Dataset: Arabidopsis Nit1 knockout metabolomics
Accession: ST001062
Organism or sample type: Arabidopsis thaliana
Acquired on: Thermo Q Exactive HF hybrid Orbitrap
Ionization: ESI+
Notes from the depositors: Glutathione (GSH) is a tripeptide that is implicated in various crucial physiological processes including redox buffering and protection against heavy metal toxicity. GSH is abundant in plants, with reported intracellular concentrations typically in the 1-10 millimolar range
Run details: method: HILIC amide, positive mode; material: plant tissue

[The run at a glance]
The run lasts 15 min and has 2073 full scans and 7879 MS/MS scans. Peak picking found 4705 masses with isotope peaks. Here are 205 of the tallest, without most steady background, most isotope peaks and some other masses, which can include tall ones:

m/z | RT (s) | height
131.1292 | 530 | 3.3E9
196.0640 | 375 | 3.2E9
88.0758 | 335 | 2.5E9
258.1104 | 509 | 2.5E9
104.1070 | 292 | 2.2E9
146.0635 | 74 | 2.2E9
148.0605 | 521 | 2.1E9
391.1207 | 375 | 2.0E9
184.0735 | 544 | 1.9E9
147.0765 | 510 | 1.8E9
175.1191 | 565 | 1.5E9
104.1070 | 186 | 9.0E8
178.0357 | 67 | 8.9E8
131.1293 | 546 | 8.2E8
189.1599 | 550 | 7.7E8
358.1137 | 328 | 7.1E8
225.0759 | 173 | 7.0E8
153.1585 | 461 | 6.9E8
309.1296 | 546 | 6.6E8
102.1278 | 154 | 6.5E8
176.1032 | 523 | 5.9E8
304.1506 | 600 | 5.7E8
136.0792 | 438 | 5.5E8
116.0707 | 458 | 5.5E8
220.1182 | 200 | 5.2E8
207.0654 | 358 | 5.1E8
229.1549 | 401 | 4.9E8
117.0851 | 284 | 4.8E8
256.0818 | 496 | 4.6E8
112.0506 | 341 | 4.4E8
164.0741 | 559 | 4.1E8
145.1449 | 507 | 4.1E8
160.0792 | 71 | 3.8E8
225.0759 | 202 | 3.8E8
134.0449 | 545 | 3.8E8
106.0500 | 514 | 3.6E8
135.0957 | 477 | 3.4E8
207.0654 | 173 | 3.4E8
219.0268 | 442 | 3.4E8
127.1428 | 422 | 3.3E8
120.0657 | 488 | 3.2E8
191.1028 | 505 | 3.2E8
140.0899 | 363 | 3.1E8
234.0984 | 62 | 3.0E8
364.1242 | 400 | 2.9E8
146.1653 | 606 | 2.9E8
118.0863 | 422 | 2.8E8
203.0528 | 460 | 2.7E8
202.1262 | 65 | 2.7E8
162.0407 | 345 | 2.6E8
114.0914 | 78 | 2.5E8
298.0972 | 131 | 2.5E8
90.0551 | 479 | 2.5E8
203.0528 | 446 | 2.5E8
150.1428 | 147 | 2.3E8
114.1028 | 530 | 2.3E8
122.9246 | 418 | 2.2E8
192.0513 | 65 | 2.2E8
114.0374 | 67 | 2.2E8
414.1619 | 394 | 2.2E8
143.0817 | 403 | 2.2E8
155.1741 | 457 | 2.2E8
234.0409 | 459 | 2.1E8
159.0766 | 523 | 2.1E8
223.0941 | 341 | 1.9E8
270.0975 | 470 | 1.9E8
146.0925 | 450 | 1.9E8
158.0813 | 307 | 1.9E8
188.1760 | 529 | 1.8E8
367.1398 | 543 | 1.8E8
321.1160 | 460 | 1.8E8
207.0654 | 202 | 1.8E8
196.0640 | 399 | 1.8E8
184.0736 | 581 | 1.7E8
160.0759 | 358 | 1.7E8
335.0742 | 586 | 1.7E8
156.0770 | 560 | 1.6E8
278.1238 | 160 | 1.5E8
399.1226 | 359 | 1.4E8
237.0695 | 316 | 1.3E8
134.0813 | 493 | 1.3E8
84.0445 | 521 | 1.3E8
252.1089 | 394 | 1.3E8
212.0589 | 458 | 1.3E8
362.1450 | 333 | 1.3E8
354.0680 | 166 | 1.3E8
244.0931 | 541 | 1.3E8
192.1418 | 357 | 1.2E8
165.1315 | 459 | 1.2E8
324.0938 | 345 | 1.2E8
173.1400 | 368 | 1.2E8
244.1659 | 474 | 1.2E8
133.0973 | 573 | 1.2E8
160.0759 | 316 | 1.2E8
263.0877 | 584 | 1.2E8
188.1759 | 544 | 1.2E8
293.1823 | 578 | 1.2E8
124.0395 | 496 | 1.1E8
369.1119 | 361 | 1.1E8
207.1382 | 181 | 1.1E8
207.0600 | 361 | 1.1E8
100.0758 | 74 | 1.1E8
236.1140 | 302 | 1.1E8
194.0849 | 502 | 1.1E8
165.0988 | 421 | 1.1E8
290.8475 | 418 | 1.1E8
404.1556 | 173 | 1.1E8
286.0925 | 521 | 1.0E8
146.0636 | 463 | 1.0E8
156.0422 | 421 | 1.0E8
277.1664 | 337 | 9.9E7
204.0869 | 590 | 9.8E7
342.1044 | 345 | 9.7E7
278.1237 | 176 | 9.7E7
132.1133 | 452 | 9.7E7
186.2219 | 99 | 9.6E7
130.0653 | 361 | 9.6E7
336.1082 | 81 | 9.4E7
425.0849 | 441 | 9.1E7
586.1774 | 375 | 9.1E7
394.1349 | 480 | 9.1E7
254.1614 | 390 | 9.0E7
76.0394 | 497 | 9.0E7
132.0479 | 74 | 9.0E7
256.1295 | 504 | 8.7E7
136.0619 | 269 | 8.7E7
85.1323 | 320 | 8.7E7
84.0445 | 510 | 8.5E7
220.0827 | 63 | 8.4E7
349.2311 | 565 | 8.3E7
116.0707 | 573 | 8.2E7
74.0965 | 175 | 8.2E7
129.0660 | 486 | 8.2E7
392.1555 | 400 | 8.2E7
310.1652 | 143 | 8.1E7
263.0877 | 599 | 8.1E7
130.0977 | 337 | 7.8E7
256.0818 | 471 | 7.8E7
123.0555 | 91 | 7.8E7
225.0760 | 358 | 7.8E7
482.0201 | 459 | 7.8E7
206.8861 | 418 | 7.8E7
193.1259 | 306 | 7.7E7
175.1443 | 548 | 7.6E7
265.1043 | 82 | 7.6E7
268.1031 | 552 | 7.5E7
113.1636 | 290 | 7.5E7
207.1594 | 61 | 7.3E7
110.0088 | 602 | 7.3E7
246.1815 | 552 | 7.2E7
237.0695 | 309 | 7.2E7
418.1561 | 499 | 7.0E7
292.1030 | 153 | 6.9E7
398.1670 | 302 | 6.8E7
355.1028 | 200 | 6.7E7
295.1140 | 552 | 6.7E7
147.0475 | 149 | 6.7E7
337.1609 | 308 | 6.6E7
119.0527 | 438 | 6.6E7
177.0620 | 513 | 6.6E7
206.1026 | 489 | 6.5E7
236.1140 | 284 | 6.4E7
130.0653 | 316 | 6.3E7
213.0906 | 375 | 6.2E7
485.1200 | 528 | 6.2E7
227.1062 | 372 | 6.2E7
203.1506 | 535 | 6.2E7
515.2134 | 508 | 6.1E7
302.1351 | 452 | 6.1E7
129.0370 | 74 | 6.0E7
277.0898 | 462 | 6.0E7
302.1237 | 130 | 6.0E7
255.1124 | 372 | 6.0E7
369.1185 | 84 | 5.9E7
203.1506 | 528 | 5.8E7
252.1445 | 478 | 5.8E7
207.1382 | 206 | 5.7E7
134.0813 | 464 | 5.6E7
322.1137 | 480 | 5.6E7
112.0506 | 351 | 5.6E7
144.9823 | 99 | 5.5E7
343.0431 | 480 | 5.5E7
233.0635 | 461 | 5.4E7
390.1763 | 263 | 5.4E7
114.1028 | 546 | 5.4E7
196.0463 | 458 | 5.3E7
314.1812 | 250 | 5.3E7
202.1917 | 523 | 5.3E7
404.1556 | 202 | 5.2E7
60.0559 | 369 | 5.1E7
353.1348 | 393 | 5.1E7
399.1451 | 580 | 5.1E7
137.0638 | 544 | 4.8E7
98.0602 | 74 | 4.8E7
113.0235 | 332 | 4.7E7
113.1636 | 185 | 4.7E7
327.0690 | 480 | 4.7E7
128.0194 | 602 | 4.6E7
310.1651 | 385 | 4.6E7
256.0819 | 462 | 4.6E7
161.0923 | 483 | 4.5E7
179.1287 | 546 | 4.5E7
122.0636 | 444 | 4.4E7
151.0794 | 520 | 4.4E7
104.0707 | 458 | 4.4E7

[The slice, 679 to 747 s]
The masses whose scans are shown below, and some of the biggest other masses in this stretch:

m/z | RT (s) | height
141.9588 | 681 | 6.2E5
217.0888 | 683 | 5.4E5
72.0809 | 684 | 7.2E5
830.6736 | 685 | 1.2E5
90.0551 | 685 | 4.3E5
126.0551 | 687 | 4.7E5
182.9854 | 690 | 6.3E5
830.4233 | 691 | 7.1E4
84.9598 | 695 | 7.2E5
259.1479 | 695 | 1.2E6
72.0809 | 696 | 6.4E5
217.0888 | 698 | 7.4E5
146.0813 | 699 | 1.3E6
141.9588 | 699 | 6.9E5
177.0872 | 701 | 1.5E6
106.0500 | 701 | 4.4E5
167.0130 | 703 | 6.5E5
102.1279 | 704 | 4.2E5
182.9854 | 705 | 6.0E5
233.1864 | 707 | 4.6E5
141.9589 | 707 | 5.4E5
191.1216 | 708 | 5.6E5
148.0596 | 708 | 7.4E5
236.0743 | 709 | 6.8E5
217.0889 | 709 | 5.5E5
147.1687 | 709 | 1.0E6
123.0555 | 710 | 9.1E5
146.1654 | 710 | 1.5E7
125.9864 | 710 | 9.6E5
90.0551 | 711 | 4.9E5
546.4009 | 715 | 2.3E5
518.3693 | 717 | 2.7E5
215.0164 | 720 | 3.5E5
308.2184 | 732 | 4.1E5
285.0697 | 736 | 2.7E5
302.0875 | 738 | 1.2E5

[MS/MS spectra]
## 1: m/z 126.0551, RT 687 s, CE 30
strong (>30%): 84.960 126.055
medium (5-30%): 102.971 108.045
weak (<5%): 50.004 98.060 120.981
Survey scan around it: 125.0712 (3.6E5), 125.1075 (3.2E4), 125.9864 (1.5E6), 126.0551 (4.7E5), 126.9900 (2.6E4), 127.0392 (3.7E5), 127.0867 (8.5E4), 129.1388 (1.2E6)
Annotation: Ion formula C6H8NO2+; adduct and structure open. Much of the strong signal is not assigned to this ion. The spectrum may be mixed.

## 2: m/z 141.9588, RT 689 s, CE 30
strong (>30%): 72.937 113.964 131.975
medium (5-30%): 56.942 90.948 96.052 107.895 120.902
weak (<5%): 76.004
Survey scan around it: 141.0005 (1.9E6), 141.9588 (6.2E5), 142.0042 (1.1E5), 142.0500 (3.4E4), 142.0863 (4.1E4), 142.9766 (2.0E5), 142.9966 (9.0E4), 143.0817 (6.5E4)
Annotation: Reads as inorganic or metal-containing ion.

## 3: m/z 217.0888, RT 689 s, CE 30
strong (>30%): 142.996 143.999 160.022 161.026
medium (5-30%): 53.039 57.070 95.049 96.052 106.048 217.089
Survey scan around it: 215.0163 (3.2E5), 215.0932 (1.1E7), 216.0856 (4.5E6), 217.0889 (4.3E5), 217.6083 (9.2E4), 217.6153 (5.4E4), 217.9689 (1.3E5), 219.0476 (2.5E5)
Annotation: Reads as magnesium adduct ion (MgC4H16N3O4Na+).

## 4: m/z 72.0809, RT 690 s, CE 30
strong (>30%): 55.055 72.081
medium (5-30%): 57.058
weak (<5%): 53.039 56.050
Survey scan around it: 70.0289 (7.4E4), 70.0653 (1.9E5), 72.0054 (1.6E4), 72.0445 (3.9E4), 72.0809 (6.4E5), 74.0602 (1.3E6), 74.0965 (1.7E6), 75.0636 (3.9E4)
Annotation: Neutral losses: NH3 to 55.055. Ion formula C4H10N+; adduct and structure open. Possibly formed in the source.

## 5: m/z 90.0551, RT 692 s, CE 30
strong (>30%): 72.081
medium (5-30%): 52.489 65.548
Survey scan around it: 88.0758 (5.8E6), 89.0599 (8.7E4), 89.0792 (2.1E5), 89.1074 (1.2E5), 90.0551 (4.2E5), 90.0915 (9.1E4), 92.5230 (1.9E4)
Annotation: Ion formula C3H8NO2+; adduct and structure open. This scan alone may not settle the call. Much of the strong signal is not assigned to this ion.

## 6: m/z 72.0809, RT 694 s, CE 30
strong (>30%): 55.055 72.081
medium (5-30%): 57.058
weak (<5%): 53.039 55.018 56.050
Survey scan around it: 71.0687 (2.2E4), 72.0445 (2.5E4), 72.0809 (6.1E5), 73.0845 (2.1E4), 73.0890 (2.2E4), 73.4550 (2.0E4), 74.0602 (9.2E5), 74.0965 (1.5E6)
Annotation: Neutral losses: NH3 to 55.055. Ion formula C4H10N+; adduct and structure open. Possibly formed in the source.

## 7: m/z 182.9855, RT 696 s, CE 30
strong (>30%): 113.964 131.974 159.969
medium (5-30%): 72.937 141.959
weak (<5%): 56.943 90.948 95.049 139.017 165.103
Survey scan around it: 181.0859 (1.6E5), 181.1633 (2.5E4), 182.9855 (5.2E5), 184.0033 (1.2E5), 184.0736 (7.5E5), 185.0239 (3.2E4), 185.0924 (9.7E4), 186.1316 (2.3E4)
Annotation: Reads as inorganic or metal-containing ion.

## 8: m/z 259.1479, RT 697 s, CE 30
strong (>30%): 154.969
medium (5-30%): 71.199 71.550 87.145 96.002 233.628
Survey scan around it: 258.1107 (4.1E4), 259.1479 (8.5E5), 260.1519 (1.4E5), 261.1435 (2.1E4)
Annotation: Reads as inorganic or metal-containing ion. This scan alone may not settle the call.

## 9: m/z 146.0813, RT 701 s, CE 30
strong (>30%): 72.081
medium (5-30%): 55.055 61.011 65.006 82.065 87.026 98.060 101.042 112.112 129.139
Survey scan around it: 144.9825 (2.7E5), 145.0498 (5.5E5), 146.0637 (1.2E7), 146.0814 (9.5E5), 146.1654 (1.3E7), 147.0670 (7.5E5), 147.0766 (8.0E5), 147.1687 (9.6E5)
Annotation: Neutral losses: C2H2O3 to 72.081. Assigned ions: 72.081 C4H10N+, 55.055 C4H7+. Likely formula C6H11NO3 ([M+H]+, ion C6H12NO3+). The spectrum may be mixed.
Candidates for C6H11NO3 [M+H]+, with the chance of each: 2-formamido-3-methylbutanoic acid, CC(C)C(NC=O)C(=O)O, p=0.07 | 3-amino-4-methyl-2-oxopentanoic acid, CC(C)C(N)C(=O)C(=O)O, p=0.05 | N-Isobutyrylglycine, CC(C)C(=O)NCC(=O)O, p=0.04 | other, p=0.84

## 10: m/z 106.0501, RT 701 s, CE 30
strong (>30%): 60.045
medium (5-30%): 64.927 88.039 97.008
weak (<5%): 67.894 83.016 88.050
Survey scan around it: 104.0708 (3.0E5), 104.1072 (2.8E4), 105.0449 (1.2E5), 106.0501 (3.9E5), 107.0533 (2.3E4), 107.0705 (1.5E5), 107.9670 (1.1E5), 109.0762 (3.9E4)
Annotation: Neutral losses: H2O to 88.039, CH2O2 to 60.045. [M+H]+ of C3H7NO3, probably SERINE, NC(CO)C(=O)O. This scan alone may not settle the call.
Candidates for C3H7NO3 [M+H]+, with the chance of each: SERINE, NC(CO)C(=O)O, p=0.86 | other, p=0.14

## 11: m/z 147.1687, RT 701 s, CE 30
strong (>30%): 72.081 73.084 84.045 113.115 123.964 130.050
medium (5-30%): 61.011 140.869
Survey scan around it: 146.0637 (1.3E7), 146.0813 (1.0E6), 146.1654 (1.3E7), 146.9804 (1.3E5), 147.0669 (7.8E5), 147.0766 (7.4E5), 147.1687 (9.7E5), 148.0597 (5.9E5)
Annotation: Ion formula C7H20N3+; adduct and structure open. The selected precursor is its M+1 isotope peak. The spectrum may be mixed.

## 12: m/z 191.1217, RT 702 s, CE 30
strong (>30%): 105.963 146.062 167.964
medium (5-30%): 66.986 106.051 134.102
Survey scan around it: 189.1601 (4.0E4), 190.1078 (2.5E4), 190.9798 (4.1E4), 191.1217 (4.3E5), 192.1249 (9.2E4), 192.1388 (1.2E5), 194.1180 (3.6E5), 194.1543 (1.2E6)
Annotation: Reads as inorganic or metal-containing ion. This scan alone may not settle the call.

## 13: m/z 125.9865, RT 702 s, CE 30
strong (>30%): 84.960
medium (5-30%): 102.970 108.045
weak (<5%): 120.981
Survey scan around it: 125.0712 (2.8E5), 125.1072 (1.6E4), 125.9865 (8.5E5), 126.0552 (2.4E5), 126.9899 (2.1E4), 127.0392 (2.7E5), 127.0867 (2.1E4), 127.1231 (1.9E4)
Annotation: Reads as calcium adduct ion (CaC3H4NO2+).

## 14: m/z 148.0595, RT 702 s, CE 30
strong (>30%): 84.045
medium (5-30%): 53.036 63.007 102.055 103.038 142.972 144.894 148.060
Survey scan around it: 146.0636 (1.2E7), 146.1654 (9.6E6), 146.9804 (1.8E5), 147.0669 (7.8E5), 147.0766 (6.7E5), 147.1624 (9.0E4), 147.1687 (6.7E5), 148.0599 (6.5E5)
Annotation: Neutral losses: CH3NO to 103.038, CH2O2 to 102.055, CH2O2 + H2O to 84.045. By mass alone: 102.055 C4H8NO2+, 84.045 C4H6NO+. Often a marker: 84.045 (glutamate or glutamine fragment); isomers are possible. No formula scored well. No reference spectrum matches.

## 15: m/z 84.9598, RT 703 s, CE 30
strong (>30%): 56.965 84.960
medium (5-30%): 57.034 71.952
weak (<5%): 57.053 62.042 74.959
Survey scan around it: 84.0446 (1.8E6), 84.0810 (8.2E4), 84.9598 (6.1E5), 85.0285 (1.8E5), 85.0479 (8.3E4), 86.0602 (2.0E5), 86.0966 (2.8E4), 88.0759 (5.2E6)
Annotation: Reads as inorganic or metal-containing ion.

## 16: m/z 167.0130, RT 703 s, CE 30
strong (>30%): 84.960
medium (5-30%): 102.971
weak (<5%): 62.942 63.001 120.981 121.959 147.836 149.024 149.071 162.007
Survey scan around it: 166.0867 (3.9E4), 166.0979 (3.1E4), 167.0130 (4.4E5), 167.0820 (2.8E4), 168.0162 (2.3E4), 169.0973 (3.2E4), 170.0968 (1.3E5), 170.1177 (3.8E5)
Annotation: Reads as calcium adduct ion (CaC5H7N2O2+).

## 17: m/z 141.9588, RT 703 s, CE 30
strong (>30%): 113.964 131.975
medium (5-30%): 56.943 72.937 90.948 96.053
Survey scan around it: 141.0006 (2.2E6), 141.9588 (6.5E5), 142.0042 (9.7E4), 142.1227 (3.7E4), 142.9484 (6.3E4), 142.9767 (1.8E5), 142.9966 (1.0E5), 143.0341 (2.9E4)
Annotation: Reads as inorganic or metal-containing ion.

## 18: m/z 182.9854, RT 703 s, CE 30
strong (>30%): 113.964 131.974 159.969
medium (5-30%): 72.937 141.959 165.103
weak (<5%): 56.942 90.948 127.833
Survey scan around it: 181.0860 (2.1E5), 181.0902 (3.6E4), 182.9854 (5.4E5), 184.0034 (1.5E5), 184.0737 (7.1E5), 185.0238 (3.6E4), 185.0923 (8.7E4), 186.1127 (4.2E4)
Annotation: Reads as inorganic or metal-containing ion.

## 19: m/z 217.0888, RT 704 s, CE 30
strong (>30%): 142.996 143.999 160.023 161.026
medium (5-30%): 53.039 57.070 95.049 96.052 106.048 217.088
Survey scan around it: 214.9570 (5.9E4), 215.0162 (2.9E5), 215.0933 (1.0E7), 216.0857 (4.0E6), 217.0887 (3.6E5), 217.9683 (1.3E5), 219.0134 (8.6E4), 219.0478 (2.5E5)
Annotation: Reads as magnesium adduct ion (MgC4H16N3O4Na+).

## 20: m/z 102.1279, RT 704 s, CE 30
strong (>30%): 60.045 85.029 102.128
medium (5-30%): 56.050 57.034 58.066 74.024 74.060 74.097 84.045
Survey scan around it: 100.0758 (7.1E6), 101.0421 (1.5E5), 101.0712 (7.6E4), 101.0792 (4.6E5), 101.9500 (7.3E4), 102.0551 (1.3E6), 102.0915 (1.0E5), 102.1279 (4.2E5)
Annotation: Fragments: 74.097 C4H12N+, 58.066 C3H8N+. Ion formula C6H16N+; adduct and structure open. The spectrum may be mixed.

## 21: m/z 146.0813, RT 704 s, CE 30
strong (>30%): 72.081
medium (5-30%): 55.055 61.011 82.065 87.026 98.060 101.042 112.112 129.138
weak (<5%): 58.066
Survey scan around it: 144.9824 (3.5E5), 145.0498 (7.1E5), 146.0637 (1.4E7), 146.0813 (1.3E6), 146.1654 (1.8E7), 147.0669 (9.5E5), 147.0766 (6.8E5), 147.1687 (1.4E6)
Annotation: Neutral losses: C2H2O3 to 72.081. Likely formula C6H11NO3 ([M+H]+, ion C6H12NO3+). Likely class: Carboxylic acids and derivatives. The spectrum may be mixed.

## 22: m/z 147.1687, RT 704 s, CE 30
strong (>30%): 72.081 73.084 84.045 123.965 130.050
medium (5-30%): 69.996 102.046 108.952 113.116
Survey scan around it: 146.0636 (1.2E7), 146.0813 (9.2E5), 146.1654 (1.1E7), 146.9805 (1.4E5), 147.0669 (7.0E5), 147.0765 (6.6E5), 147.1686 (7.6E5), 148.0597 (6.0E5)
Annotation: Ion formula C7H20N3+; adduct and structure open. The selected precursor is its M+1 isotope peak. The spectrum may be mixed.

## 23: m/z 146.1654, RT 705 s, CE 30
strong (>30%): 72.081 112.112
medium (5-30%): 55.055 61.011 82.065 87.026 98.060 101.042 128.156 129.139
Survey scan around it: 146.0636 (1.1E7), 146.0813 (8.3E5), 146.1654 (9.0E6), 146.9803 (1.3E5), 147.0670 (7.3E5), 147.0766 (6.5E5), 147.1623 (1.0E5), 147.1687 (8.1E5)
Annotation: Peaks explained: 72.081 C4H10N+, 55.055 C4H7+. [M+H]+ of C7H19N3; best candidate, uncertain: spermidine, NCCCCNCCCN. The spectrum may be mixed.

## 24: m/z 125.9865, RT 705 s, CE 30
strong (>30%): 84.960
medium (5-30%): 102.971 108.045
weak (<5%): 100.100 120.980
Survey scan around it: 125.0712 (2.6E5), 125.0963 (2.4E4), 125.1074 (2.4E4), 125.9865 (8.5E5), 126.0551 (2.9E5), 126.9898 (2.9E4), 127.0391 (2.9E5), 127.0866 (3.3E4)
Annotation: Reads as calcium adduct ion (CaC3H4NO2+).

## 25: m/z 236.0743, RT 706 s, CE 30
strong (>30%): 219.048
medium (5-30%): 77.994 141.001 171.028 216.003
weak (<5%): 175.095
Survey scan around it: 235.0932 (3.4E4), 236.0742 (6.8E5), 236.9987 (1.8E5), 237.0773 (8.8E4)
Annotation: Neutral losses: NH3 to 219.048. Best ion formula, uncertain: C12H14NO2S+.

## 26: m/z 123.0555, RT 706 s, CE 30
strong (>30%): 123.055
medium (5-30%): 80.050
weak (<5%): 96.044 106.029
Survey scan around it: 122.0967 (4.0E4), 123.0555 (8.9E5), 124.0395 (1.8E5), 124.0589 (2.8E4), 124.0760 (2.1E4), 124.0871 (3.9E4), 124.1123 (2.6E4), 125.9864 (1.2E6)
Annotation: Neutral losses: HCN to 96.044, HNCO to 80.050. Peaks explained: 106.029 C6H4NO+, 96.044 C5H6NO+, 80.050 C5H6N+. [M+H]+ of C6H6N2O, probably Nicotinamide, NC(=O)c1cccnc1.
Candidates for C6H6N2O [M+H]+, with the chance of each: Nicotinamide, NC(=O)c1cccnc1, p=0.75 | other, p=0.25

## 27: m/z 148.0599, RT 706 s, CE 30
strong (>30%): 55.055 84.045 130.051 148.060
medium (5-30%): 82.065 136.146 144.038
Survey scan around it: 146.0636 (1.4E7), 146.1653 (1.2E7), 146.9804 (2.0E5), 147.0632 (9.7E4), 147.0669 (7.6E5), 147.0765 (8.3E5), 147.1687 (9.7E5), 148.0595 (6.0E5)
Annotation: Neutral losses: CH2O2 + H2O to 84.045. By mass alone: 130.051 C5H8NO3+, 84.045 C4H6NO+, 82.065 C5H8N+. Often a marker: 84.045 (glutamate or glutamine fragment); isomers are possible. No formula scored well. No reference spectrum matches.

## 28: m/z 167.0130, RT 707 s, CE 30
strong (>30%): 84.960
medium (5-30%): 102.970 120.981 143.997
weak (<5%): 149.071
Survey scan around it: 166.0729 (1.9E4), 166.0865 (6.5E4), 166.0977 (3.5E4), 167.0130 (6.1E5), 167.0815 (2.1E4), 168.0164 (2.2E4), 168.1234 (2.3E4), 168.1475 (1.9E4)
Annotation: Reads as inorganic or metal-containing ion.

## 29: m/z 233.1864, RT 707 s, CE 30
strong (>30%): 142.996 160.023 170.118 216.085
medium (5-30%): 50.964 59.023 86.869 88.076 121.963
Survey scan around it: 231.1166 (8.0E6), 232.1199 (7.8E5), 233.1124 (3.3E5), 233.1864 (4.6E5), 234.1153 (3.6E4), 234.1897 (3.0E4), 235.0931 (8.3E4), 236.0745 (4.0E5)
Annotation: Assigned product ions: 170.118 C9H16NO2+, 88.076 C4H10NO+. Best ion formula, uncertain: C11H25N2O3+. Much of the strong signal is not assigned to this ion.

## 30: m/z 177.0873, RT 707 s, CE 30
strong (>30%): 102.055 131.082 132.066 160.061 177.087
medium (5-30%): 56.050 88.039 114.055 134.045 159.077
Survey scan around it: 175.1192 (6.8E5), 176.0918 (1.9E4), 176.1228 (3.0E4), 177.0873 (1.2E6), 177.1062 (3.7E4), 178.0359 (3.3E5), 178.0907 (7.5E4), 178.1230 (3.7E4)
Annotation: Neutral losses: NH3 to 160.061, CH3NO to 132.066, CH2O2 to 131.082, C2H5NO2 to 102.055. [M+H]+ of C6H12N2O4, probably 2-[2-aminoethyl(carboxymethyl)amino]acetic acid, NCCN(CC(=O)O)CC(=O)O. Likely class: Carboxylic acids and derivatives.
Candidates for C6H12N2O4 [M+H]+, with the chance of each: 2-[2-aminoethyl(carboxymethyl)amino]acetic acid, NCCN(CC(=O)O)CC(=O)O, p=0.71 | Ethylenediaminediacetic acid, O=C(O)CNCCNCC(=O)O, p=0.04 | other, p=0.25

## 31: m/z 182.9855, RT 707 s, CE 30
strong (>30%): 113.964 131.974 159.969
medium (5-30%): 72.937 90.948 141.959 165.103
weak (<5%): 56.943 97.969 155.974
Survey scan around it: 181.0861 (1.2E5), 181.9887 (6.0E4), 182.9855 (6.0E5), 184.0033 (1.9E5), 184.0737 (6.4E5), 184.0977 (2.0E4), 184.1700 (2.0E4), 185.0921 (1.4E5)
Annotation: Reads as inorganic or metal-containing ion.

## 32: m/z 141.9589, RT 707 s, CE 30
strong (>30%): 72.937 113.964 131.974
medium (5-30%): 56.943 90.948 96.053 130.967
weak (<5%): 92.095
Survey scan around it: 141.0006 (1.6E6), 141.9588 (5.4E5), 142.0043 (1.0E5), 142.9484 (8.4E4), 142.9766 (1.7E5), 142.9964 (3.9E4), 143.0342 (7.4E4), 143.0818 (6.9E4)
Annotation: Reads as inorganic or metal-containing ion.

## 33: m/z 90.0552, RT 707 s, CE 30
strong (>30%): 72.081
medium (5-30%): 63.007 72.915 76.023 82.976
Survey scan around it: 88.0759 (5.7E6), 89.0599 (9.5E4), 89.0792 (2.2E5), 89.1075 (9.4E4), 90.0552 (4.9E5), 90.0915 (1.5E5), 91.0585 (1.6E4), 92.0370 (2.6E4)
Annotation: Best ion formula, uncertain: C3H8NO2+. Much of the strong signal is not assigned to this ion.

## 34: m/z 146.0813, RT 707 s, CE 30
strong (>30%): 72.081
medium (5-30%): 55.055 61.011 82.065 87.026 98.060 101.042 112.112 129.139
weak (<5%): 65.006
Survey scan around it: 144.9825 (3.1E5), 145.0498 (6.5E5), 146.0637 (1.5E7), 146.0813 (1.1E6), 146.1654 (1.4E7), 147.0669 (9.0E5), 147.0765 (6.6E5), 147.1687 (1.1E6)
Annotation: Neutral losses: C2H2O3 to 72.081. Fragments: 98.060 C5H8NO+, 82.065 C5H8N+, 72.081 C4H10N+, 55.055 C4H7+. Likely formula C6H11NO3 ([M+H]+, ion C6H12NO3+). The spectrum may be mixed.
Candidates for C6H11NO3 [M+H]+, with the chance of each: 2-formamido-3-methylbutanoic acid, CC(C)C(NC=O)C(=O)O, p=0.07 | 3-amino-4-methyl-2-oxopentanoic acid, CC(C)C(N)C(=O)C(=O)O, p=0.05 | N-Isobutyrylglycine, CC(C)C(=O)NCC(=O)O, p=0.04 | other, p=0.84

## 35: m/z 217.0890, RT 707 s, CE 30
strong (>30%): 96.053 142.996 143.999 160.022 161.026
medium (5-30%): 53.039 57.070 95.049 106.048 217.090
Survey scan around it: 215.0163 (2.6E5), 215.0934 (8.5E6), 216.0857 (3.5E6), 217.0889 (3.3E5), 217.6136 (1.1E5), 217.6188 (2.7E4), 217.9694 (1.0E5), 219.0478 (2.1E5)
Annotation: Reads as magnesium adduct ion (MgC4H16N3O4Na+).

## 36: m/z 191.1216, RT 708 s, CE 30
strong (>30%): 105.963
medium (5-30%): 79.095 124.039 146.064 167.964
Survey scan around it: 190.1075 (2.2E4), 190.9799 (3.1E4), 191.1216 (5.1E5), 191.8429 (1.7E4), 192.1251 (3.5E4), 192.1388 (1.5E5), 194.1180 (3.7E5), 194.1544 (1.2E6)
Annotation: Reads as inorganic or metal-containing ion. This scan alone may not settle the call.

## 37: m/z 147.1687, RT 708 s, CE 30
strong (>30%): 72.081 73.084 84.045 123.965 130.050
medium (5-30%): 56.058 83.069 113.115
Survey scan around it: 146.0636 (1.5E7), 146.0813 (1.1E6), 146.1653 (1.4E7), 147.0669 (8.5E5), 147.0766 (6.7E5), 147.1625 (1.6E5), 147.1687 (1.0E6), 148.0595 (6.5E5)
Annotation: Ion formula C7H20N3+; adduct and structure open. The selected precursor is its M+1 isotope peak. The spectrum may be mixed.

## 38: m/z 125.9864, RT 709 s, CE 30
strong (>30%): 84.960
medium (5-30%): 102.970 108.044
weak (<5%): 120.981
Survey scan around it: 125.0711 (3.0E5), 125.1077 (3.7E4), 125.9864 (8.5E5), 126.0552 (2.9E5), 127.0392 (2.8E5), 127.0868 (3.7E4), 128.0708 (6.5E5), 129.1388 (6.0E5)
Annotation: Reads as calcium adduct ion (CaC3H4NO2+).

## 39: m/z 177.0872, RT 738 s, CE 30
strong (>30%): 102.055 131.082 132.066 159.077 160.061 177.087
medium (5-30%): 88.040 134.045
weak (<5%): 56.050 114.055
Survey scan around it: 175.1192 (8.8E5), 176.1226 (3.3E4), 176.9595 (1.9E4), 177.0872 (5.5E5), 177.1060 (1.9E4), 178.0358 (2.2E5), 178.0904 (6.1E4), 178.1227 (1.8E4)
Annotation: Neutral losses: NH3 to 160.061, H2O to 159.077, CH3NO to 132.066, CH2O2 to 131.082. [M+H]+ of C6H12N2O4, probably 2-[2-aminoethyl(carboxymethyl)amino]acetic acid, NCCN(CC(=O)O)CC(=O)O. Likely class: Carboxylic acids and derivatives.
Candidates for C6H12N2O4 [M+H]+, with the chance of each: 2-[2-aminoethyl(carboxymethyl)amino]acetic acid, NCCN(CC(=O)O)CC(=O)O, p=0.71 | Ethylenediaminediacetic acid, O=C(O)CNCCNCC(=O)O, p=0.04 | other, p=0.25

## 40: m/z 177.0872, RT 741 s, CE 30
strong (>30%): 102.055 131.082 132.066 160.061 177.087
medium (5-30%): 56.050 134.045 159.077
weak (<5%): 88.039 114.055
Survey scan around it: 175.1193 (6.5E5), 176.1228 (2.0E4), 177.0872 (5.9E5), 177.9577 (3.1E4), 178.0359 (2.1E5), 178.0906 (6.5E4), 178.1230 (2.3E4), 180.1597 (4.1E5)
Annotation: Neutral losses: NH3 to 160.061, CH3NO to 132.066, CH2O2 to 131.082, C2H5NO2 to 102.055. [M+H]+ of C6H12N2O4, probably 2-[2-aminoethyl(carboxymethyl)amino]acetic acid, NCCN(CC(=O)O)CC(=O)O.
Candidates for C6H12N2O4 [M+H]+, with the chance of each: 2-[2-aminoethyl(carboxymethyl)amino]acetic acid, NCCN(CC(=O)O)CC(=O)O, p=0.71 | Ethylenediaminediacetic acid, O=C(O)CNCCNCC(=O)O, p=0.04 | other, p=0.25

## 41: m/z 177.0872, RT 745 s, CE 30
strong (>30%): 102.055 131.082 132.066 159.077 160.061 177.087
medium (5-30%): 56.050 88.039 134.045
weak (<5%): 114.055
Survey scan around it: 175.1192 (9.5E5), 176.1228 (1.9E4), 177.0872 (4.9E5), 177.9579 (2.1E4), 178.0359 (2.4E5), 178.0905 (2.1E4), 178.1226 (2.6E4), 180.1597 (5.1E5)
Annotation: Neutral losses: NH3 to 160.061, CH3NO to 132.066, CH2O2 to 131.082, C2H5NO2 to 102.055. Assigned product ions: 160.061 C6H10NO4+, 132.066 C5H10NO3+, 131.082 C5H11N2O2+, 102.055 C4H8NO2+. [M+H]+ of C6H12N2O4, probably 2-[2-aminoethyl(carboxymethyl)amino]acetic acid, NCCN(CC(=O)O)CC(=O)O.
Candidates for C6H12N2O4 [M+H]+, with the chance of each: 2-[2-aminoethyl(carboxymethyl)amino]acetic acid, NCCN(CC(=O)O)CC(=O)O, p=0.71 | Ethylenediaminediacetic acid, O=C(O)CNCCNCC(=O)O, p=0.04 | other, p=0.25

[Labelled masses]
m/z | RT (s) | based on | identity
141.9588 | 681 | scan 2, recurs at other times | probably an inorganic or metal-containing ion (perhaps background, or a peak's tail)
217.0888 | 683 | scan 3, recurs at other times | probably a magnesium adduct ion (perhaps background, or a peak's tail)
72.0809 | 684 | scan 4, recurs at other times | C4H10N+ (perhaps background, or a peak's tail)
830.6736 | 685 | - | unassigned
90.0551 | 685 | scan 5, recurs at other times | probably C3H8NO2+ (the spectrum may be mixed) (perhaps background, or a peak's tail)
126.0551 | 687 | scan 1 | probably C6H8NO2+ (the spectrum may be mixed)
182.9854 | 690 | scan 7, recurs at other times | probably an inorganic or metal-containing ion (perhaps background, or a peak's tail)
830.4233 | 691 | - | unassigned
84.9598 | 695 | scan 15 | probably an inorganic or metal-containing ion
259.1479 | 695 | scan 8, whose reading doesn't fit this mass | unassigned
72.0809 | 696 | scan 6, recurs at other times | C4H10N+ (perhaps background, or a peak's tail)
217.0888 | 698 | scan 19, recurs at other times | probably a magnesium adduct ion (perhaps background, or a peak's tail)
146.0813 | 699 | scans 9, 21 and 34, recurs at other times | probably C6H11NO3 [M+H]+ (the spectrum may be mixed) (perhaps background, or a peak's tail)
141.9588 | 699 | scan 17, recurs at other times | probably an inorganic or metal-containing ion (perhaps background, or a peak's tail)
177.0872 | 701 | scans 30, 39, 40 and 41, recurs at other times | likely 2-[2-aminoethyl(carboxymethyl)amino]acetic acid, C6H12N2O4 [M+H]+, usually a lab contaminant (perhaps background, or a peak's tail)
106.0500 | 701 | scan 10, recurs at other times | likely SERINE, C3H7NO3 [M+H]+ (perhaps background, or a peak's tail)
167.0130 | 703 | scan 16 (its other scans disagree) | probably a calcium adduct ion
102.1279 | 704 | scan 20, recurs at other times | probably C6H16N+ (the spectrum may be mixed) (perhaps background, or a peak's tail)
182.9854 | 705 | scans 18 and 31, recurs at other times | probably an inorganic or metal-containing ion (perhaps background, or a peak's tail)
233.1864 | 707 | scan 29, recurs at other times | tentatively C11H25N2O3+ (the spectrum may be mixed) (perhaps background, or a peak's tail)
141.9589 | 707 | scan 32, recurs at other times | probably an inorganic or metal-containing ion (perhaps background, or a peak's tail)
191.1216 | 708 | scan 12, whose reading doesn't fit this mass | unassigned
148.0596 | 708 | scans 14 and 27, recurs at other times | unassigned (perhaps background, or a peak's tail)
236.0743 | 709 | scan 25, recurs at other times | tentatively C12H14NO2S+ (perhaps background, or a peak's tail)
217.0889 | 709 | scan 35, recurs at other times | probably a magnesium adduct ion (perhaps background, or a peak's tail)
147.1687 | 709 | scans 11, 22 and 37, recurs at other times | perhaps an isotope peak of C7H20N3+ (perhaps background, or a peak's tail)
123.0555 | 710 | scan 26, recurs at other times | likely Nicotinamide, C6H6N2O [M+H]+ (perhaps background, or a peak's tail)
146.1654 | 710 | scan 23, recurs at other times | tentatively spermidine, C7H19N3 [M+H]+ (the spectrum may be mixed) (perhaps background, or a peak's tail)
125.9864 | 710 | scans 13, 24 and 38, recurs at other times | probably a calcium adduct ion (perhaps background, or a peak's tail)
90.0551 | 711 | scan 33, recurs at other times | tentatively C3H8NO2+ (the spectrum may be mixed) (perhaps background, or a peak's tail)
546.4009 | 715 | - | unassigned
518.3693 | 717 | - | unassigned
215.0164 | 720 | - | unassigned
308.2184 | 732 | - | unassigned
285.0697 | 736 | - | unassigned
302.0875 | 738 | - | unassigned